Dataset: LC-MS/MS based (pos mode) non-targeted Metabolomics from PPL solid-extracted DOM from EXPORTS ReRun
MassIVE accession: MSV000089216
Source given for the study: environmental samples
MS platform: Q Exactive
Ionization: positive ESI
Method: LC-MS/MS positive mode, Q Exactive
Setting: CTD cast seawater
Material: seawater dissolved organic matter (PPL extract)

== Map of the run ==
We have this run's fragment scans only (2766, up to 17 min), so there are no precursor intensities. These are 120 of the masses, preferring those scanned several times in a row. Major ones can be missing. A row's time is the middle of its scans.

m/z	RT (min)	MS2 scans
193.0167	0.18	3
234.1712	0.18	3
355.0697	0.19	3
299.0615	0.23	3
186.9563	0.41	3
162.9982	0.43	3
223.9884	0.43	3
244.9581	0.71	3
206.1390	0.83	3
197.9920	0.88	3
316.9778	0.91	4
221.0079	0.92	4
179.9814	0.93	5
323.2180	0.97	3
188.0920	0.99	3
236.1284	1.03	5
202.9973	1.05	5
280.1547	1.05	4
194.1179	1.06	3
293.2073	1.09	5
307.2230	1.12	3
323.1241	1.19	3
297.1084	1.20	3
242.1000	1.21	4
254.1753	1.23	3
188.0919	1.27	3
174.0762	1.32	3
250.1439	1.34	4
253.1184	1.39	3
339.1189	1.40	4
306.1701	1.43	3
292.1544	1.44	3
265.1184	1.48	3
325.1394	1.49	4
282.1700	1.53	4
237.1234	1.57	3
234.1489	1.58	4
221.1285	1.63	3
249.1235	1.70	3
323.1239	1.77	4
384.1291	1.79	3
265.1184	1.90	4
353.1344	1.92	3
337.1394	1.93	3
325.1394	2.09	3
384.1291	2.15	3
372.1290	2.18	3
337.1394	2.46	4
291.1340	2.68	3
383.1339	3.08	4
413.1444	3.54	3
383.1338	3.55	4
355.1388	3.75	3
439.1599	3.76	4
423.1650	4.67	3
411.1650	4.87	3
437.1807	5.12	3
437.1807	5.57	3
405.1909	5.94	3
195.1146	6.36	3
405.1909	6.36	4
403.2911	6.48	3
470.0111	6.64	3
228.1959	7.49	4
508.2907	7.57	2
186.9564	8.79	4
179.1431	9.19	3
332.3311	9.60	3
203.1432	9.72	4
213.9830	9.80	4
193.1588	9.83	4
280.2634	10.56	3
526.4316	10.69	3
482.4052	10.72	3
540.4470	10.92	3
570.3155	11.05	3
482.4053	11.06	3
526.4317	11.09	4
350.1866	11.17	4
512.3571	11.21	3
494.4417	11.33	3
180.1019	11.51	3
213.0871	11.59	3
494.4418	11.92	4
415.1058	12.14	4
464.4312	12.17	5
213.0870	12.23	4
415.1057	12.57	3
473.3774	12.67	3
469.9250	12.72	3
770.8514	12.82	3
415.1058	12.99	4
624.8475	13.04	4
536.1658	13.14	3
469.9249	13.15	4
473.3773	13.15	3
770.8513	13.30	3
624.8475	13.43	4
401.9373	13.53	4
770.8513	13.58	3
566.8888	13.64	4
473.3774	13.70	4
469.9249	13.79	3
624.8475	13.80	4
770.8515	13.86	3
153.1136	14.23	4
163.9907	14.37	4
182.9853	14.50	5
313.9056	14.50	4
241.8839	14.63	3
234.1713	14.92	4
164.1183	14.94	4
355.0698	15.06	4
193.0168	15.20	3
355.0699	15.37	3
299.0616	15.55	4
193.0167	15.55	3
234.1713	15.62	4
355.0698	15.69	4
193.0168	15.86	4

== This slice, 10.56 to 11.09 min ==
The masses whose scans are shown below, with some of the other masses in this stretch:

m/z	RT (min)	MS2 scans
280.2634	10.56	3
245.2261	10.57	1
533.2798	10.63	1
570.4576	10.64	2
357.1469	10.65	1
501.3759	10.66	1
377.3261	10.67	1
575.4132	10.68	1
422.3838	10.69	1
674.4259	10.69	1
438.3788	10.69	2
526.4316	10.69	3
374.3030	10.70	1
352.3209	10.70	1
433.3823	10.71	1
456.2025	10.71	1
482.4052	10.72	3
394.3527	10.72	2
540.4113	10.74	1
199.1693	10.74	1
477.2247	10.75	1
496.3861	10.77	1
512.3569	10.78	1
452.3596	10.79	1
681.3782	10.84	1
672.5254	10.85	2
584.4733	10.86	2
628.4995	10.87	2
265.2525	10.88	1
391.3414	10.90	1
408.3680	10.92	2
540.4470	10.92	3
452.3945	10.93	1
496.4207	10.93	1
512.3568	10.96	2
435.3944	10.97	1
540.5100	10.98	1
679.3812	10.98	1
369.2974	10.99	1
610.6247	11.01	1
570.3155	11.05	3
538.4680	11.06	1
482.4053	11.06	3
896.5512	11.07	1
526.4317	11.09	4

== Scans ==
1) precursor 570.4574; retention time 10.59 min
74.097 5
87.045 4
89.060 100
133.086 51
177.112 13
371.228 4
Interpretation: Likely formula C29H60O9 ([M+NH4]+, ion C29H64NO9+).
Possible structures for C29H60O9 [M+NH4]+ (probability): 0.26 CCCCCCCCCCCC(C)OCCOCCOCCOCCOCCOCCOCCOCCO | 0.14 CCCCCCCCCCCCCOCCOCCOCCOCCOCCOCCOCCOCCO | 0.04 CCCCCCCCCCC(CC)OCCOCCOCCOCCOCCOCCOCCOCCO (in silico) | 0.03 CCCCCCC(CCCCCC)OCCOCCOCCOCCOCCOCCOCCOCCO (in silico) | 0.53 other
Peaks: 87.045 C4H7O2+ | 89.060 C4H9O2+ | 133.086 C6H13O3+ | 177.112 C8H17O4+ | 371.228 C16H35O9+

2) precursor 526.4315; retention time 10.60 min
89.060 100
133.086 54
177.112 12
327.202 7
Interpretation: Likely formula C27H56O8 ([M+NH4]+, ion C27H60NO8+). Likely class: Organooxygen compounds.
Possible structures for C27H56O8 [M+NH4]+ (probability): 0.19 CCCCCCCCCCCCCOCCOCCOCCOCCOCCOCCOCCO | 0.10 CCCCCCCCCCCC(C)OCCOCCOCCOCCOCCOCCOCCO (in silico) | 0.71 other
Peaks: 327.202 C14H31O8+

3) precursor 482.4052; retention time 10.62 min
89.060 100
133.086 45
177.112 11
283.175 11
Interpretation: Likely formula C25H52O7 ([M+NH4]+, ion C25H56NO7+).
Possible structures for C25H52O7 [M+NH4]+ (probability): 0.27 CCCCCCCCCCCCCOCCOCCOCCOCCOCCOCCO | 0.08 CCCCCCCCCCCC(C)OCCOCCOCCOCCOCCOCCO (in silico) | 0.65 other
Peaks: 283.175 C12H27O7+

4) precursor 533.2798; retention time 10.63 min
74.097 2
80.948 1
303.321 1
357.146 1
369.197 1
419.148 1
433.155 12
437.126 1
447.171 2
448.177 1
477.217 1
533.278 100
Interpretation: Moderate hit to 2-Anilino-3-methyl-6-(dibutylamino)fluoran, CCCCN(CCCC)c1ccc2c(c1)Oc1cc(C)c(Nc3ccccc3)cc1C21OC(=O)c2ccccc21; C35H36N2O3 as [M+H]+. The formula is firmer than the structure.
Peaks: 433.155 C28H21N2O3+ | 447.171 C29H23N2O3+ | 477.217 C31H29N2O3+ | 533.278 C35H37N2O3+ (precursor)

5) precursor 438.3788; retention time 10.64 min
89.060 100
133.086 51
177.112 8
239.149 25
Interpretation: Likely formula C23H48O6 ([M+NH4]+, ion C23H52NO6+).
Possible structures for C23H48O6 [M+NH4]+ (probability): 0.14 2-[2-[2-[2-(2-tridecoxyethoxy)ethoxy]ethoxy]ethoxy]ethanol, CCCCCCCCCCCCCOCCOCCOCCOCCOCCO | 0.09 CCCCCCCCCCCC(C)OCCOCCOCCOCCOCCO (in silico) | 0.03 CCCCCCCC(CCCCC)OCCOCCOCCOCCOCCO | 0.74 other
Peaks: 239.149 C10H23O6+

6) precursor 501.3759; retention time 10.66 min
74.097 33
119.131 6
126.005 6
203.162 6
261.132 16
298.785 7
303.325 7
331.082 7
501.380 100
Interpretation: Tentative composition C26H54NaO7+. This scan alone may not settle the call.

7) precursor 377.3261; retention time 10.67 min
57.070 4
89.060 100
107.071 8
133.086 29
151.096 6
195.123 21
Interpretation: [M+H]+ of C21H44O5; a weak lead is 2-[2-[2-(2-tridecoxyethoxy)ethoxy]ethoxy]ethanol, CCCCCCCCCCCCCOCCOCCOCCOCCO or something close to it.
Peaks: 57.070 C4H9+ | 107.071 C4H11O3+ | 151.096 C6H15O4+ | 195.123 C8H19O5+

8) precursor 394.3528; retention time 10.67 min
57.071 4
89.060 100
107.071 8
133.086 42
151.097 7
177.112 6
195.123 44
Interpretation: Appears at about the same time as scan 7, and the two masses fit one molecule, C21H44O5, as [M+H]+ there and [M+NH4]+ here. The ion is then C21H48NO5+.
Possible structures for C21H44O5 [M+NH4]+ (probability): 0.13 2-[2-[2-(2-tridecoxyethoxy)ethoxy]ethoxy]ethanol, CCCCCCCCCCCCCOCCOCCOCCOCCO | 0.06 2-[2-[2-(2-tridecan-7-yloxyethoxy)ethoxy]ethoxy]ethanol, CCCCCCC(CCCCCC)OCCOCCOCCOCCO | 0.04 CCCCCCCCCCCC(C)OCCOCCOCCOCCO (in silico) | 0.77 other
Peaks: 57.071 C4H9+ | 107.071 C4H11O3+ | 151.097 C6H15O4+ | 195.123 C8H19O5+

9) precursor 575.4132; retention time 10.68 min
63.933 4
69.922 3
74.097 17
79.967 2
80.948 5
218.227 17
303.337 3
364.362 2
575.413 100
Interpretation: Appears at about the same time as scan 1, and the two masses fit one molecule, C29H60O9, as [M+NH4]+ there and [M+Na]+ here. So this ion is probably C29H60NaO9+.

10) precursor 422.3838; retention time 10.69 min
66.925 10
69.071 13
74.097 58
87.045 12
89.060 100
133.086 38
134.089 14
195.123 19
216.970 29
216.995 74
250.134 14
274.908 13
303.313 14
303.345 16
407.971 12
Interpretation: Tentative composition C23H52NO5+. This scan alone may not settle the call.
Peaks: 69.071 C5H9+ | 87.045 C4H7O2+ | 195.123 C8H19O5+

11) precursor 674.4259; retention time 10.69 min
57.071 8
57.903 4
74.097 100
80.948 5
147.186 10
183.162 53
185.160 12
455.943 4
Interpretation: Low-mass fragments fit 74.097 C4H12N+. Candidate ion formulas, none certain: C38H60NO9+ 0.30. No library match.

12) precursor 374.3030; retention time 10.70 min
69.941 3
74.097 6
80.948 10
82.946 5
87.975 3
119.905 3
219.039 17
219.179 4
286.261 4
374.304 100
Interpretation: Ion formula C22H41NNaO2+; adduct and structure open. This ion alone may not settle the call.

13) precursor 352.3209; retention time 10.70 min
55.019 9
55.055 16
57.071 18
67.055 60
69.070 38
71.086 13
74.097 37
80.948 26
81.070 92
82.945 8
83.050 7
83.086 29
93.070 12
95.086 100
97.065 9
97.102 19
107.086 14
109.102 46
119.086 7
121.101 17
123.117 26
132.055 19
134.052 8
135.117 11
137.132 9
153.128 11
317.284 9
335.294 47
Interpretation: Ion formula C22H42NO2+; adduct and structure open.
Peaks: 55.019 C3H3O+ | 55.055 C4H7+ | 57.071 C4H9+ | 67.055 C5H7+ | 69.070 C5H9+ | 71.086 C5H11+ | 81.070 C6H9+ | 83.050 C5H7O+ | 83.086 C6H11+ | 93.070 C7H9+ | 95.086 C7H11+ | 97.065 C6H9O+ | 97.102 C7H13+ | 107.086 C8H11+ | 109.102 C8H13+ | 119.086 C9H11+ | 121.101 C9H13+ | 123.117 C9H15+ | 135.117 C10H15+ | 137.132 C10H17+ | 153.128 C10H17O+ | 317.284 C22H37O+

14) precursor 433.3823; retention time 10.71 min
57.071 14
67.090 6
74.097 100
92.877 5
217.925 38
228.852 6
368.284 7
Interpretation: Tentative composition C24H53N2O2S+.
Possible structures for C24H53N2O2S [M]+ (probability): 0.46 CCCCCCCCCCCCCCCCS(=O)(=O)N(C)CCC[N+](C)(C)CC | 0.54 other
Peaks: 57.071 C4H9+ | 74.097 C4H12N+

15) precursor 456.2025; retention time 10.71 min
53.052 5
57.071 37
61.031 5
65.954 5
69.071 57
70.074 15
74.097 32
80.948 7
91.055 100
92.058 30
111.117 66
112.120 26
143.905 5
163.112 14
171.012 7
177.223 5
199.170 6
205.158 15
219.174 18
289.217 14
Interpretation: Low-mass fragments fit 163.112 C11H15O+, 111.117 C8H15+, 91.055 C7H7+, 74.097 C4H12N+, 69.071 C5H9+. Often a marker: 91.055 (benzyl or tropylium); isomers are possible. No formula scored well. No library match.

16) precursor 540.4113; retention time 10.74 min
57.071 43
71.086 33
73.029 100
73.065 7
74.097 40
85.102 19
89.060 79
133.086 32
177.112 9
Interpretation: Ion formula C27H58NO9+; adduct and structure open.
Peaks: 57.071 C4H9+ | 71.086 C5H11+ | 73.029 C3H5O2+ | 73.065 C4H9O+ | 85.102 C6H13+ | 89.060 C4H9O2+ | 133.086 C6H13O3+

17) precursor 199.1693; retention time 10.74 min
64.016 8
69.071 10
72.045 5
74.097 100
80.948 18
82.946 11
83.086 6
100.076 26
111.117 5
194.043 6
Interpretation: Tentative composition C12H23O2+. This spectrum alone may not be enough to confirm it. Much of the strong signal is not assigned to this ion.

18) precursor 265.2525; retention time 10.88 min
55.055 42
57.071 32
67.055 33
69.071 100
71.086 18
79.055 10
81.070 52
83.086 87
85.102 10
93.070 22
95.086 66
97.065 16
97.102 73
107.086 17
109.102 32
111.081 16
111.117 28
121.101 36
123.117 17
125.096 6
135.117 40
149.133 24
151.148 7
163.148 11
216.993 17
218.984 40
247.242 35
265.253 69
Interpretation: Likely formula C18H34O2 ([M+H-H2O]+, ion C18H33O+).
Peaks: 55.055 C4H7+ | 57.071 C4H9+ | 67.055 C5H7+ | 69.071 C5H9+ | 71.086 C5H11+ | 79.055 C6H7+ | 81.070 C6H9+ | 83.086 C6H11+ | 85.102 C6H13+ | 93.070 C7H9+ | 95.086 C7H11+ | 97.065 C6H9O+ | 97.102 C7H13+ | 107.086 C8H11+ | 109.102 C8H13+ | 111.081 C7H11O+ | 111.117 C8H15+ | 121.101 C9H13+ | 123.117 C9H15+ | 125.096 C8H13O+ | 135.117 C10H15+ | 149.133 C11H17+ | 151.148 C11H19+ | 163.148 C12H19+ | 265.253 C18H33O+ (precursor)

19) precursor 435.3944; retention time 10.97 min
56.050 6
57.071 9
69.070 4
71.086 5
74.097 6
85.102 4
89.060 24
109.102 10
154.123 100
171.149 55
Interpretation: Ion formula C27H51N2O2+; adduct and structure open.
Peaks: 56.050 C3H6N+ | 57.071 C4H9+ | 69.070 C5H9+ | 71.086 C5H11+ | 74.097 C4H12N+ | 85.102 C6H13+ | 109.102 C8H13+ | 154.123 C9H16NO+ | 171.149 C9H19N2O+

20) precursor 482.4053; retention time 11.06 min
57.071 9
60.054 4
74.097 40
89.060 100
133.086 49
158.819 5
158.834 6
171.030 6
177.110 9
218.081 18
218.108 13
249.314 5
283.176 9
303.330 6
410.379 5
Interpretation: Ion formula C25H56NO7+; adduct and structure open.
Peaks: 57.071 C4H9+ | 283.176 C12H27O7+

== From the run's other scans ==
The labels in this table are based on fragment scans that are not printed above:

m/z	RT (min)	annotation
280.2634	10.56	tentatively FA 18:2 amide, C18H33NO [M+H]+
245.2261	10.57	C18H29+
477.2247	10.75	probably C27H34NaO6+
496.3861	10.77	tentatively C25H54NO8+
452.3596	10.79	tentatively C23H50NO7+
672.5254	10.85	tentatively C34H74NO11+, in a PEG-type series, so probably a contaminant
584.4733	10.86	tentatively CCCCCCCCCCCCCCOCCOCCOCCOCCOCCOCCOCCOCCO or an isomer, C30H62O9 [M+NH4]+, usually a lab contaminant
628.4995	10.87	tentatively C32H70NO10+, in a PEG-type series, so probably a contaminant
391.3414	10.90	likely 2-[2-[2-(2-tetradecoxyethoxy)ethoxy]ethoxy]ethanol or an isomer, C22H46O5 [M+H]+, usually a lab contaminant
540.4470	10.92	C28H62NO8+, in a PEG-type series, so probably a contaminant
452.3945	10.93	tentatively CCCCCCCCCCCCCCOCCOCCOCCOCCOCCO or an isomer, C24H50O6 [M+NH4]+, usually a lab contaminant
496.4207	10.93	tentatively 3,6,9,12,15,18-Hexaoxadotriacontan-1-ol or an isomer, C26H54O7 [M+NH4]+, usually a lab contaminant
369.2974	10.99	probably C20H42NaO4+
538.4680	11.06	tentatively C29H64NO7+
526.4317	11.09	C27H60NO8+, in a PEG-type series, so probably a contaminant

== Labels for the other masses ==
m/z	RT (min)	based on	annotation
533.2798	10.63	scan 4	tentatively 2-Anilino-3-methyl-6-(dibutylamino)fluoran or an isomer, C35H36N2O3 [M+H]+, usually a lab contaminant
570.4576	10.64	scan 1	probably C29H60O9 [M+NH4]+, in a PEG-type series, so probably a contaminant
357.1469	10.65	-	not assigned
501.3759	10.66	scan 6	tentatively C26H54NaO7+
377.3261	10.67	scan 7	tentatively 2-[2-[2-(2-tridecoxyethoxy)ethoxy]ethoxy]ethanol or an isomer, C21H44O5 [M+H]+, usually a lab contaminant
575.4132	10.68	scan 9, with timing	probably [M+Na]+ of the molecule that gives 570.4576 (C29H60O9), in a PEG-type series, so probably a contaminant
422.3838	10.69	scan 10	tentatively C23H52NO5+
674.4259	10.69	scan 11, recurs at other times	not assigned (perhaps background, or a peak's tail)
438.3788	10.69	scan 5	probably C23H48O6 [M+NH4]+, in a PEG-type series, so probably a contaminant
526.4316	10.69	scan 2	probably C27H56O8 [M+NH4]+, in a PEG-type series, so probably a contaminant
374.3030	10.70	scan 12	probably C22H41NNaO2+
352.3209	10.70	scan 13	C22H42NO2+
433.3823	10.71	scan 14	tentatively C24H53N2O2S+
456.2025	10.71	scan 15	not assigned
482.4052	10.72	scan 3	probably C25H52O7 [M+NH4]+, in a PEG-type series, so probably a contaminant
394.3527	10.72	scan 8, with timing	probably [M+NH4]+ of the molecule that gives 377.3261 (C21H44O5), usually a lab contaminant
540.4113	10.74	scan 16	C27H58NO9+
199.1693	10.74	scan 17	tentatively C12H23O2+ (the spectrum may be mixed)
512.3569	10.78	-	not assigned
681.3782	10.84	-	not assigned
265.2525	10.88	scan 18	probably C18H34O2 [M+H-H2O]+
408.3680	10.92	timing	probably [M+NH4]+ of the molecule that gives 391.3414 (C22H46O5), usually a lab contaminant
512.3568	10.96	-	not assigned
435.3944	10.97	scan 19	C27H51N2O2+
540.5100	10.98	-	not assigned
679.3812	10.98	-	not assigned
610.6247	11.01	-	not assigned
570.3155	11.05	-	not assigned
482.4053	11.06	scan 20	C25H56NO7+, in a PEG-type series, so probably a contaminant
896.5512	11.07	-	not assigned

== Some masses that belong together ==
- At 10.64 min, 2 masses probably come from one molecule, C29H60O9, in a PEG-type series, so probably a contaminant: 570.4576 [M+NH4]+ and 575.4132 [M+Na]+.
- At 10.67 min, 2 masses probably come from one molecule, tentatively 2-[2-[2-(2-tridecoxyethoxy)ethoxy]ethoxy]ethanol or an isomer (C21H44O5), usually a lab contaminant: 377.3261 [M+H]+ and 394.3527 [M+NH4]+.
- At 10.90 min, 2 masses probably come from one molecule, likely 2-[2-[2-(2-tetradecoxyethoxy)ethoxy]ethoxy]ethanol or an isomer (C22H46O5), usually a lab contaminant: 391.3414 [M+H]+ and 408.3680 [M+NH4]+.